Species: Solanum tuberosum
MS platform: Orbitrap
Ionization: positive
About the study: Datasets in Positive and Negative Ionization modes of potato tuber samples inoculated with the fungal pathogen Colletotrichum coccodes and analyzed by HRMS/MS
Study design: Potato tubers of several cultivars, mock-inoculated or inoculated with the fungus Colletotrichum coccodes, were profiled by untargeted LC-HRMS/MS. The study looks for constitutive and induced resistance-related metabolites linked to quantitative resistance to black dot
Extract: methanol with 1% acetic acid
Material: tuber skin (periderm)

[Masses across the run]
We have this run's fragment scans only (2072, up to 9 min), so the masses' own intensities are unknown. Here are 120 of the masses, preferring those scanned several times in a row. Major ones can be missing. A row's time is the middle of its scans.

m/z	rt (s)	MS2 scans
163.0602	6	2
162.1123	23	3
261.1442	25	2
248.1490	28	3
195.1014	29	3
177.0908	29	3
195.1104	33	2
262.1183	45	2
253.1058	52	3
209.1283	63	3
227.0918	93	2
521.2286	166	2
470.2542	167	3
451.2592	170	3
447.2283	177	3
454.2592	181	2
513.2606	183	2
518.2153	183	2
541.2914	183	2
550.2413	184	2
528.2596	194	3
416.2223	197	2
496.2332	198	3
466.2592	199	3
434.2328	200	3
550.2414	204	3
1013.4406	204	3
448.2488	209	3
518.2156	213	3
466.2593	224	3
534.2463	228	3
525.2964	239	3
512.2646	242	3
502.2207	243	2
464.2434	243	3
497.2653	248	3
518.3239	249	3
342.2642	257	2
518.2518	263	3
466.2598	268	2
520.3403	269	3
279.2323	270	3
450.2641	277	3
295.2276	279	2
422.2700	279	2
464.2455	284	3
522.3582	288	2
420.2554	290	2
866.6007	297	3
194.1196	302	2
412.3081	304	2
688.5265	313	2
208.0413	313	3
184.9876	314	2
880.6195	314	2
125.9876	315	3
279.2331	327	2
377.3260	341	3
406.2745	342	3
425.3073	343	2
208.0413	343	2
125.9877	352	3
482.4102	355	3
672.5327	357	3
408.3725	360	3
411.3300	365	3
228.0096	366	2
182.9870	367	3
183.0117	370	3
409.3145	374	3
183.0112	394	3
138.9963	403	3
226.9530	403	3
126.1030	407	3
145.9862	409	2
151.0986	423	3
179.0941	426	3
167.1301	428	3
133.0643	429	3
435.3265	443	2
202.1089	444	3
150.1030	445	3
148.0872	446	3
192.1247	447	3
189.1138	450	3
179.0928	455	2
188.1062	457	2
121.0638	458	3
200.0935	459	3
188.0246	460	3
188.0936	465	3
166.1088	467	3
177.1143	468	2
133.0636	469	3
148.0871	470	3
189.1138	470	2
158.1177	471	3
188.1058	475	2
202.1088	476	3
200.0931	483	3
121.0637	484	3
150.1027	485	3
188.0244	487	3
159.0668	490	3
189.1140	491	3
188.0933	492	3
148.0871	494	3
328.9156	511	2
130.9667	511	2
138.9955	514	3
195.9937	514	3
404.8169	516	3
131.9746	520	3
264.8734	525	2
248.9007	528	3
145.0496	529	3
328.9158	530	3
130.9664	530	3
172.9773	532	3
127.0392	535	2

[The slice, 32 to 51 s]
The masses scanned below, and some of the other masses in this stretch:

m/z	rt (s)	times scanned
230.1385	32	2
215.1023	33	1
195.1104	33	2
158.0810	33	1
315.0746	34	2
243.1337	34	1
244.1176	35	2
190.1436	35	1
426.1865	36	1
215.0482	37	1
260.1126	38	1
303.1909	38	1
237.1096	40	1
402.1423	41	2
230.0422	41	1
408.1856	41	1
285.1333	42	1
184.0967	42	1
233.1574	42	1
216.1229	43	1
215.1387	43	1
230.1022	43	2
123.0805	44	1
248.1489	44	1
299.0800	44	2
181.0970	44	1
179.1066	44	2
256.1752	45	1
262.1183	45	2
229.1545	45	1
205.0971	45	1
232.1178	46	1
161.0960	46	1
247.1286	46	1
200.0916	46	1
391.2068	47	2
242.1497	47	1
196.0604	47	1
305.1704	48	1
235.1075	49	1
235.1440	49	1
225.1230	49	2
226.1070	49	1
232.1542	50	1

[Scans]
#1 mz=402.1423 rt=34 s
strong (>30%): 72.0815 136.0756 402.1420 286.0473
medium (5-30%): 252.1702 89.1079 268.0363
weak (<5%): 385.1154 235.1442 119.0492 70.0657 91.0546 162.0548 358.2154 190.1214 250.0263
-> Best ion formula, uncertain: C18H25KN3O5+.
Peak assignments:
- 72.0815 = C4H10N+
- 89.1079 = C4H13N2+
- 136.0756 = C8H10NO+
- 235.1442 = C13H19N2O2+ (C5H6KNO3 lost)
- 252.1702 = C13H22N3O2+ (C5H3KO3 lost)
- 268.0363 = C13H11KNO3+ (C5H14N2O2 lost)
- 286.0473 = C13H13KNO4+ (C5H12N2O lost)
- 385.1154 = C18H22KN2O5+ (NH3 lost)
- 402.1420 = C18H25KN3O5+ precursor

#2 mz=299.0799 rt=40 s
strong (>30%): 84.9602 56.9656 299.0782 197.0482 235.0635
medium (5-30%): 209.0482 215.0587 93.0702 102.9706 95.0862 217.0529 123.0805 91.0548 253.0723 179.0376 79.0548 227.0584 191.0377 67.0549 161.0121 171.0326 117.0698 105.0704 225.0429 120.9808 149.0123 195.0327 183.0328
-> Reads as calcium adduct ion (CaC13H18NO3Na+).

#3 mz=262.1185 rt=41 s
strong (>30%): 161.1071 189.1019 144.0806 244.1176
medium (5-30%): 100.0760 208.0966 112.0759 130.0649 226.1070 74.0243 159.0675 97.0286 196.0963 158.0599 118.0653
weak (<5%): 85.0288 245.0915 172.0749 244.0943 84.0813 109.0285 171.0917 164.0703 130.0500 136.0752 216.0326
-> Likely formula C13H15N3O3 ([M+H]+, ion C13H16N3O3+).
Peak assignments:
- 74.0243 = C2H4NO2+ (C11H12N2O lost)
- 97.0286 = C5H5O2+ (C8H11N3O lost)
- 100.0760 = C5H10NO+ (C8H6N2O2 lost)
- 112.0759 = C6H10NO+ (C7H6N2O2 lost)
- 118.0653 = C8H8N+ (C5H8N2O3 lost)
- 130.0649 = C9H8N+ (C4H8N2O3 lost)
- 144.0806 = C10H10N+ (C3H6N2O3 lost)
- 158.0599 = C10H8NO+ (C3H8N2O2 lost)
- 161.1071 = C10H13N2+ (C3H3NO3 lost)
- 189.1019 = C11H13N2O+ (C2H3NO2 lost)
- 196.0963 = C10H14NO3+ (C3H2N2 lost)
- 208.0966 = C11H14NO3+ (C2H2N2 lost)
Candidates for C13H15N3O3 [M+H]+, with the chance of each:
- 2-amino-3-[2-(1H-indol-3-yl)ethylamino]-3-oxopropanoic acid, NC(C(=O)O)C(=O)NCCc1c[nH]c2ccccc12, p=0.32
- Glycyl-tryptophan, NCC(=O)NC(Cc1c[nH]c2ccccc12)C(=O)O, p=0.09
- not listed, p=0.59

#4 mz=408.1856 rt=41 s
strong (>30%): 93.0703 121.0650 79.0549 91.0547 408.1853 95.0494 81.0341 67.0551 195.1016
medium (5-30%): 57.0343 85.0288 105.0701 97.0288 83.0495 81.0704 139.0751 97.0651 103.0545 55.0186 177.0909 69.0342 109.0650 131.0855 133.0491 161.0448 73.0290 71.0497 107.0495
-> Likely formula C17H26O10 ([M+NH4]+, ion C17H30NO10+).
Peak assignments:
- 55.0186 = C3H3O+
- 57.0343 = C3H5O+
- 67.0551 = C5H7+
- 69.0342 = C4H5O+
- 71.0497 = C4H7O+
- 73.0290 = C3H5O2+
- 79.0549 = C6H7+
- 81.0341 = C5H5O+
- 81.0704 = C6H9+
- 83.0495 = C5H7O+
- 85.0288 = C4H5O2+
- 91.0547 = C7H7+
- 93.0703 = C7H9+
- 95.0494 = C6H7O+
- 97.0288 = C5H5O2+
- 97.0651 = C6H9O+
- 103.0545 = C8H7+
- 105.0701 = C8H9+
- 107.0495 = C7H7O+
- 109.0650 = C7H9O+
- 121.0650 = C8H9O+
- 131.0855 = C10H11+
- 133.0491 = C5H9O4+
- 139.0751 = C8H11O2+
- 161.0448 = C6H9O5+
- 177.0909 = C11H13O2+
- 195.1016 = C11H15O3+
- 408.1853 = C17H30NO10+ precursor

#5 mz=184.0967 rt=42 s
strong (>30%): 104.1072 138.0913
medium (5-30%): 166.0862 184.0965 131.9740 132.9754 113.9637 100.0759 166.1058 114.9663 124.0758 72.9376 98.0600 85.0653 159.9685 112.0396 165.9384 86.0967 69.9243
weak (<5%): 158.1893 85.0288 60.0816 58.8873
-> Likely formula C9H13NO3 ([M+H]+, ion C9H14NO3+).

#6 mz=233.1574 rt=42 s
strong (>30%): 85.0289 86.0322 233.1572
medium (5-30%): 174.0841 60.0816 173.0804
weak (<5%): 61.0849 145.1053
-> Ion formula C11H22NO4+; adduct and structure open. Class: Fatty Acyls. The selected precursor is its M+1 isotope peak.

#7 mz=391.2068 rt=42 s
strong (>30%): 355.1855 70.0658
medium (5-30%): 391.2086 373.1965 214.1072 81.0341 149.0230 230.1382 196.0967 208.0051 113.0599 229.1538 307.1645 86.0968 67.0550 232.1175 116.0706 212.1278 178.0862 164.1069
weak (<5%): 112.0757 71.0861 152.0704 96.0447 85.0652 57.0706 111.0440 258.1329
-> Likely formula C17H30N2O8 ([M+H]+, ion C17H31N2O8+). Class: Carboxylic acids and derivatives.
Peak assignments:
- 57.0706 = C4H9+
- 67.0550 = C5H7+
- 70.0658 = C4H8N+
- 71.0861 = C5H11+
- 81.0341 = C5H5O+
- 85.0652 = C5H9O+
- 86.0968 = C5H12N+
- 96.0447 = C5H6NO+
- 112.0757 = C6H10NO+
- 113.0599 = C6H9O2+
- 116.0706 = C5H10NO2+
- 149.0230 = C8H5O3+
- 152.0704 = C8H10NO2+
- 164.1069 = C10H14NO+
- 178.0862 = C10H12NO2+
- 196.0967 = C10H14NO3+ (C7H17NO5 lost)
- 212.1278 = C11H18NO3+ (C6H13NO5 lost)
- 214.1072 = C10H16NO4+ (C7H15NO4 lost)
- 229.1538 = C11H21N2O3+ (C6H10O5 lost)
- 230.1382 = C11H20NO4+ (C6H11NO4 lost)
- 232.1175 = C10H18NO5+ (C7H13NO3 lost)
- 307.1645 = C16H23N2O4+
- 355.1855 = C17H27N2O6+ (2 H2O lost)
- 373.1965 = C17H29N2O7+ (H2O lost)
- 391.2086 = C17H31N2O8+ precursor
Candidates for C17H30N2O8 [M+H]+, with the chance of each:
- CC(C)CC(NC(=O)C1CCCN1CC(=O)C(O)C(O)C(O)CO)C(=O)O (in silico), p=0.06
- CCC(C)C(NC(=O)C1CCCN1CC(=O)C(O)C(O)C(O)CO)C(=O)O (in silico), p=0.05
- not listed, p=0.89

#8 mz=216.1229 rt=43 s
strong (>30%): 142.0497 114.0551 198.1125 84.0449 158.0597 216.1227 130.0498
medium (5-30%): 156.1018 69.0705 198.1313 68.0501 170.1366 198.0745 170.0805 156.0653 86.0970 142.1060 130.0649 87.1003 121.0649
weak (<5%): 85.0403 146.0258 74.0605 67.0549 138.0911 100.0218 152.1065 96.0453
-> Likely formula C10H17NO4 ([M+H]+, ion C10H18NO4+).
Peak assignments:
- 67.0549 = C5H7+ (C5H11NO4 lost)
- 68.0501 = C4H6N+ (C6H12O4 lost)
- 69.0705 = C5H9+ (C5H9NO4 lost)
- 74.0605 = C3H8NO+ (C7H10O3 lost)
- 84.0449 = C4H6NO+ (C6H12O3 lost)
- 86.0970 = C5H12N+ (C5H6O4 lost)
- 114.0551 = C5H8NO2+ (C5H10O2 lost)
- 121.0649 = C8H9O+
- 130.0498 = C5H8NO3+ (C5H10O lost)
- 130.0649 = C9H8N+
- 138.0911 = C8H12NO+ (C2H6O3 lost)
- 142.0497 = C6H8NO3+ (C4H10O lost)
- 156.0653 = C7H10NO3+ (C3H8O lost)
- 156.1018 = C8H14NO2+ (C2H4O2 lost)
- 170.0805 = C8H12NO3+ (C2H6O lost)
- 198.1125 = C10H16NO3+ (H2O lost)
- 216.1227 = C10H18NO4+ precursor
Candidates for C10H17NO4 [M+H]+, with the chance of each:
- CC(C)(O)CCN1C(=O)CCC1C(=O)O, p=0.24
- 1-(5-hydroxypentyl)-5-oxopyrrolidine-2-carboxylic acid, O=C(O)C1CCC(=O)N1CCCCCO, p=0.06
- not listed, p=0.70

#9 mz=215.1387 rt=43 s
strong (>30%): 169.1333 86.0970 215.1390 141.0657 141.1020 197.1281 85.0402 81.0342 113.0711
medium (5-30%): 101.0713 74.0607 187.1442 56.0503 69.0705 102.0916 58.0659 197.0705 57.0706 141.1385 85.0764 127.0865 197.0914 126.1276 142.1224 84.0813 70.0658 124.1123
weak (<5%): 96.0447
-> Likely formula C10H18N2O3 ([M+H]+, ion C10H19N2O3+).
Peak assignments:
- 56.0503 = C3H6N+ (C7H13NO3 lost)
- 57.0706 = C4H9+ (C6H10N2O3 lost)
- 58.0659 = C3H8N+ (C7H11NO3 lost)
- 69.0705 = C5H9+ (C5H10N2O3 lost)
- 70.0658 = C4H8N+ (C6H11NO3 lost)
- 74.0607 = C3H8NO+ (C7H11NO2 lost)
- 81.0342 = C5H5O+ (C5H14N2O2 lost)
- 84.0813 = C5H10N+ (C5H9NO3 lost)
- 85.0402 = C3H5N2O+ (C7H14O2 lost)
- 85.0764 = C4H9N2+ (C6H10O3 lost)
- 86.0970 = C5H12N+ (C5H7NO3 lost)
- 96.0447 = C5H6NO+ (C5H13NO2 lost)
- 101.0713 = C4H9N2O+ (C6H10O2 lost)
- 102.0916 = C5H12NO+ (C5H7NO2 lost)
- 113.0711 = C5H9N2O+ (C5H10O2 lost)
- 124.1123 = C8H14N+ (C2H5NO3 lost)
- 126.1276 = C8H16N+ (C2H3NO3 lost)
- 127.0865 = C6H11N2O+ (C4H8O2 lost)
- 141.0657 = C6H9N2O2+ (C4H10O lost)
- 141.1020 = C7H13N2O+ (C3H6O2 lost)
- 141.1385 = C8H17N2+ (C2H2O3 lost)
- 142.1224 = C8H16NO+ (C2H3NO2 lost)
- 169.1333 = C9H17N2O+ (CH2O2 lost)
- 187.1442 = C9H19N2O2+ (CO lost)
- 197.1281 = C10H17N2O2+ (H2O lost)
- 215.1390 = C10H19N2O3+ precursor
Candidates for C10H18N2O3 [M+H]+, with the chance of each:
- CC(C)CC1NC(=O)C(C(C)O)NC1=O, p=0.23
- 3-butan-2-yl-6-(1-hydroxyethyl)piperazine-2,5-dione, CCC(C)C1NC(=O)C(C(C)O)NC1=O (in silico), p=0.10
- CC(C)CC1NC(C(C)C(=O)O)NC1=O, p=0.03
- not listed, p=0.64

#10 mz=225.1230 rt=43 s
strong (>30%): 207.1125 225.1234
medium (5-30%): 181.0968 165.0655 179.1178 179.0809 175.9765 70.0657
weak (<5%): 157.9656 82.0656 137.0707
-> Ion formula C11H17N2O3+; adduct and structure open.
Peak assignments:
- 70.0657 = C4H8N+ (C7H9NO3 lost)
- 165.0655 = C8H9N2O2+ (C3H8O lost)
- 179.0809 = C9H11N2O2+ (C2H6O lost)
- 179.1178 = C10H15N2O+ (CH2O2 lost)
- 181.0968 = C9H13N2O2+ (C2H4O lost)
- 207.1125 = C11H15N2O2+ (H2O lost)
- 225.1234 = C11H17N2O3+ precursor

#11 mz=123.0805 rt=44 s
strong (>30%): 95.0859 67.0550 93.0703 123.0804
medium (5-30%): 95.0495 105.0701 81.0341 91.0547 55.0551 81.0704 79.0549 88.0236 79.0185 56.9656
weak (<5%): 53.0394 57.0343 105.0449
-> Ion formula C8H11O+; adduct and structure open.
Peak assignments:
- 53.0394 = C4H5+ (C4H6O lost)
- 55.0551 = C4H7+ (C4H4O lost)
- 67.0550 = C5H7+ (C3H4O lost)
- 79.0185 = C5H3O+ (C3H8 lost)
- 79.0549 = C6H7+ (C2H4O lost)
- 81.0341 = C5H5O+ (C3H6 lost)
- 81.0704 = C6H9+ (C2H2O lost)
- 91.0547 = C7H7+ (CH4O lost)
- 93.0703 = C7H9+ (CH2O lost)
- 95.0495 = C6H7O+ (C2H4 lost)
- 95.0859 = C7H11+ (CO lost)
- 105.0701 = C8H9+ (H2O lost)
- 123.0804 = C8H11O+ precursor

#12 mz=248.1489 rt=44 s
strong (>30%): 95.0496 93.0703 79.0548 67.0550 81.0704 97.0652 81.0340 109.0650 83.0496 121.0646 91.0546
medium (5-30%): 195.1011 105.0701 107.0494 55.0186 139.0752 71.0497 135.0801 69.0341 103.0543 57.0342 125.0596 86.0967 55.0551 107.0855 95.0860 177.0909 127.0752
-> Likely formula C11H18O5 ([M+NH4]+, ion C11H22NO5+).
Peak assignments:
- 55.0186 = C3H3O+ (C8H19NO4 lost)
- 55.0551 = C4H7+ (C7H15NO5 lost)
- 57.0342 = C3H5O+ (C8H17NO4 lost)
- 67.0550 = C5H7+ (C6H15NO5 lost)
- 69.0341 = C4H5O+ (C7H17NO4 lost)
- 71.0497 = C4H7O+ (C7H15NO4 lost)
- 79.0548 = C6H7+
- 81.0340 = C5H5O+
- 81.0704 = C6H9+ (C5H13NO5 lost)
- 83.0496 = C5H7O+ (C6H15NO4 lost)
- 91.0546 = C7H7+
- 93.0703 = C7H9+
- 95.0496 = C6H7O+
- 95.0860 = C7H11+ (C4H11NO5 lost)
- 97.0652 = C6H9O+ (C5H13NO4 lost)
- 103.0543 = C8H7+
- 105.0701 = C8H9+
- 107.0494 = C7H7O+
- 107.0855 = C8H11+
- 109.0650 = C7H9O+
- 121.0646 = C8H9O+
- 125.0596 = C7H9O2+
- 127.0752 = C7H11O2+ (C4H11NO3 lost)
- 135.0801 = C9H11O+
- 139.0752 = C8H11O2+
- 177.0909 = C11H13O2+
- 195.1011 = C11H15O3+ (2 H2O + NH3 lost)

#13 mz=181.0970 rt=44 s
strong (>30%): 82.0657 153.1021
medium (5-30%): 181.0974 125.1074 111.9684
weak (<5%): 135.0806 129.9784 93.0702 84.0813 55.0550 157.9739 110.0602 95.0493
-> Ion formula C9H13N2O2+; adduct and structure open. Another ion of the same compound would help confirm this.
Peak assignments:
- 82.0657 = C5H8N+ (C4H5NO2 lost)
- 125.1074 = C7H13N2+ (C2O2 lost)
- 153.1021 = C8H13N2O+ (CO lost)
- 181.0974 = C9H13N2O2+ precursor

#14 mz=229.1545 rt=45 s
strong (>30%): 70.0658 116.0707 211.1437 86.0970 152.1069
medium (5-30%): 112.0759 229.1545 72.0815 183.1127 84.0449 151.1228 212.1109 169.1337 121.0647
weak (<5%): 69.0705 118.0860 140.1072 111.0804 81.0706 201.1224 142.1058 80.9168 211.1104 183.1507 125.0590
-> Ion formula C11H21N2O3+; adduct and structure open. Class: Carboxylic acids and derivatives.
Peak assignments:
- 69.0705 = C5H9+ (C6H12N2O3 lost)
- 70.0658 = C4H8N+ (C7H13NO3 lost)
- 72.0815 = C4H10N+ (C7H11NO3 lost)
- 81.0706 = C6H9+ (C5H12N2O3 lost)
- 84.0449 = C4H6NO+ (C7H15NO2 lost)
- 86.0970 = C5H12N+ (C6H9NO3 lost)
- 111.0804 = C7H11O+ (C4H10N2O2 lost)
- 112.0759 = C6H10NO+ (C5H11NO2 lost)
- 116.0707 = C5H10NO2+ (C6H11NO lost)
- 118.0860 = C5H12NO2+ (C6H9NO lost)
- 121.0647 = C8H9O+
- 140.1072 = C8H14NO+ (C3H7NO2 lost)
- 151.1228 = C9H15N2+ (C2H6O3 lost)
- 152.1069 = C9H14NO+ (C2H7NO2 lost)
- 169.1337 = C9H17N2O+ (C2H4O2 lost)
- 183.1127 = C9H15N2O2+ (C2H6O lost)
- 211.1437 = C11H19N2O2+ (H2O lost)
- 229.1545 = C11H21N2O3+ precursor

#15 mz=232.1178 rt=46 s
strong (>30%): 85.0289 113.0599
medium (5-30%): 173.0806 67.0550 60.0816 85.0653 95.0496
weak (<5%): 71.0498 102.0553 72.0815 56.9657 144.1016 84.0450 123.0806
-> Ion formula C10H18NO5+; adduct and structure open.
Peak assignments:
- 60.0816 = C3H10N+ (C7H8O5 lost)
- 67.0550 = C5H7+ (C5H11NO5 lost)
- 71.0498 = C4H7O+ (C6H11NO4 lost)
- 85.0289 = C4H5O2+ (C6H13NO3 lost)
- 85.0653 = C5H9O+ (C5H9NO4 lost)
- 95.0496 = C6H7O+ (C4H11NO4 lost)
- 102.0553 = C4H8NO2+ (C6H10O3 lost)
- 113.0599 = C6H9O2+ (C4H9NO3 lost)
- 173.0806 = C8H13O4+ (C2H5NO lost)

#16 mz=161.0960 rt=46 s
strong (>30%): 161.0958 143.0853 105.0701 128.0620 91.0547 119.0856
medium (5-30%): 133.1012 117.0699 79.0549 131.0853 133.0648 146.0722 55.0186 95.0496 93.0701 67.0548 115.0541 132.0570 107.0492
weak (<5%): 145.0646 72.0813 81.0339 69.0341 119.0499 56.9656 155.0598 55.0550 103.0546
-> Ion formula C11H13O+; adduct and structure open.
Peak assignments:
- 55.0186 = C3H3O+ (C8H10 lost)
- 55.0550 = C4H7+ (C7H6O lost)
- 67.0548 = C5H7+ (C6H6O lost)
- 69.0341 = C4H5O+ (C7H8 lost)
- 79.0549 = C6H7+ (C5H6O lost)
- 81.0339 = C5H5O+ (C6H8 lost)
- 91.0547 = C7H7+ (C4H6O lost)
- 93.0701 = C7H9+ (C4H4O lost)
- 95.0496 = C6H7O+ (C5H6 lost)
- 103.0546 = C8H7+ (C3H6O lost)
- 105.0701 = C8H9+ (C3H4O lost)
- 107.0492 = C7H7O+ (C4H6 lost)
- 115.0541 = C9H7+ (C2H6O lost)
- 117.0699 = C9H9+ (C2H4O lost)
- 119.0499 = C8H7O+ (C3H6 lost)
- 119.0856 = C9H11+ (C2H2O lost)
- 128.0620 = C10H8+•
- 131.0853 = C10H11+ (CH2O lost)
- 133.0648 = C9H9O+ (C2H4 lost)
- 133.1012 = C10H13+ (CO lost)
- 143.0853 = C11H11+ (H2O lost)
- 145.0646 = C10H9O+ (CH4 lost)
- 146.0722 = C10H10O+•
- 161.0958 = C11H13O+ precursor

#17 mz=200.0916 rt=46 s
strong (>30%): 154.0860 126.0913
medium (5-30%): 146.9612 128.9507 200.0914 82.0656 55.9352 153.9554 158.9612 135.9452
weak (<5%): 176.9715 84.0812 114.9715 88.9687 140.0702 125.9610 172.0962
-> Best ion formula, uncertain: C9H14NO4+.
Peak assignments:
- 82.0656 = C5H8N+ (C4H6O4 lost)
- 84.0812 = C5H10N+ (C4H4O4 lost)
- 126.0913 = C7H12NO+ (C2H2O3 lost)
- 154.0860 = C8H12NO2+ (CH2O2 lost)
- 200.0914 = C9H14NO4+ precursor

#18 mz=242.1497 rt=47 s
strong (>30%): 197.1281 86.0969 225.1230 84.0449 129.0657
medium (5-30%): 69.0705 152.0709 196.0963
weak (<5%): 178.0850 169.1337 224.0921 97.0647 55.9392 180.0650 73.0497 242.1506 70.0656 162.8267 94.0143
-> Tentatively CC(C)CC1NC(=O)C(CCC(N)=O)NC1=O or a related isomer (C11H19N3O3, [M+H]+). Class: Carboxylic acids and derivatives.
Peak assignments:
- 69.0705 = C5H9+ (C6H11N3O3 lost)
- 84.0449 = C4H6NO+ (C7H14N2O2 lost)
- 86.0969 = C5H12N+ (C6H8N2O3 lost)
- 129.0657 = C5H9N2O2+ (C6H11NO lost)
- 152.0709 = C8H10NO2+ (C3H10N2O lost)
- 169.1337 = C9H17N2O+ (C2H3NO2 lost)
- 196.0963 = C10H14NO3+ (CH6N2 lost)
- 197.1281 = C10H17N2O2+ (CH3NO lost)
- 225.1230 = C11H17N2O3+ (NH3 lost)
- 242.1506 = C11H20N3O3+ precursor

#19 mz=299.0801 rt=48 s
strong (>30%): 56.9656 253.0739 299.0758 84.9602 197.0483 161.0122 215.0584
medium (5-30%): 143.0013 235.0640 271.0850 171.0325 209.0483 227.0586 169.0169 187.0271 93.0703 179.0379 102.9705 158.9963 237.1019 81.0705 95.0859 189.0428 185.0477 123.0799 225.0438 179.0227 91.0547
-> Precursor loses CO to 271.0850, CH2O2 to 253.0739, CH2O2 + H2O to 235.0640. Fragments with one fitting formula: 95.0859 C7H11+, 93.0703 C7H9+, 91.0547 C7H7+, 81.0705 C6H9+. Formula: undetermined. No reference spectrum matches.

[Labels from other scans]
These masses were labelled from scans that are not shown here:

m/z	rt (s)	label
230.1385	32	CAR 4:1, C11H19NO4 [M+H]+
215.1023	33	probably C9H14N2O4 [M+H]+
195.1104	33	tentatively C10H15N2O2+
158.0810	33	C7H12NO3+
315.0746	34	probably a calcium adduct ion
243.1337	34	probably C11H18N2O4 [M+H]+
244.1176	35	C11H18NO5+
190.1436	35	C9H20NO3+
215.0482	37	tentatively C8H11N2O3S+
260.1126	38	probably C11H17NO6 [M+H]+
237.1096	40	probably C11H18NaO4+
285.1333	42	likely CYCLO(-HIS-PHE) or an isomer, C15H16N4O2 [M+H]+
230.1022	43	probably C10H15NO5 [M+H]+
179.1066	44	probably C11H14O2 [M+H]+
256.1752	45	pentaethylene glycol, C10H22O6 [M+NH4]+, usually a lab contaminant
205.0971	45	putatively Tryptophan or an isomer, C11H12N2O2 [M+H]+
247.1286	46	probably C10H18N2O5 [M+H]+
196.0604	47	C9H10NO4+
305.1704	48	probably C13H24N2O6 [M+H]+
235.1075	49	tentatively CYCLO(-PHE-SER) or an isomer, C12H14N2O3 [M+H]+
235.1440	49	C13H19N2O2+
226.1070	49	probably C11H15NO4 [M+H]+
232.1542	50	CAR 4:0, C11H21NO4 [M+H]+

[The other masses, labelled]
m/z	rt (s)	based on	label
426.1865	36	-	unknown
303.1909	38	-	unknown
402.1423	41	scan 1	tentatively C18H25KN3O5+
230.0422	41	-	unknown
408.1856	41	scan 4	probably C17H26O10 [M+NH4]+
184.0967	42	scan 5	probably C9H13NO3 [M+H]+
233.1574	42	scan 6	perhaps an isotope peak of C11H22NO4+
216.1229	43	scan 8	probably C10H17NO4 [M+H]+
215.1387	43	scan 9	probably C10H18N2O3 [M+H]+
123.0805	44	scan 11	C8H11O+
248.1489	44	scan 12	probably C11H18O5 [M+NH4]+
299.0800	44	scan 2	probably a calcium adduct ion
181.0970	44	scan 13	probably C9H13N2O2+
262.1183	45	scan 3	probably C13H15N3O3 [M+H]+
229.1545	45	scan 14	C11H21N2O3+
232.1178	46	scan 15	C10H18NO5+
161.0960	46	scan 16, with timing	probably [M+H-H2O]+ of the molecule that gives 179.1066 (C11H14O2)
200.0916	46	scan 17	tentatively C9H14NO4+
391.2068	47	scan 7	probably C17H30N2O8 [M+H]+
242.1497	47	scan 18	tentatively CC(C)CC1NC(=O)C(CCC(N)=O)NC1=O or an isomer, C11H19N3O3 [M+H]+
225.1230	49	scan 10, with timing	probably [M+H-NH3]+ of the molecule that gives 242.1497 (tentatively CC(C)CC1NC(=O)C(CCC(N)=O)NC1=O or an isomer)

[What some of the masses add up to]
- At 44 s, 2 masses probably come from one molecule, C11H14O2: 179.1066 [M+H]+ and 161.0960 [M+H-H2O]+.
- At 47 s, 2 masses probably come from one molecule, tentatively CC(C)CC1NC(=O)C(CCC(N)=O)NC1=O or an isomer (C11H19N3O3): 242.1497 [M+H]+ and 225.1230 [M+H-NH3]+.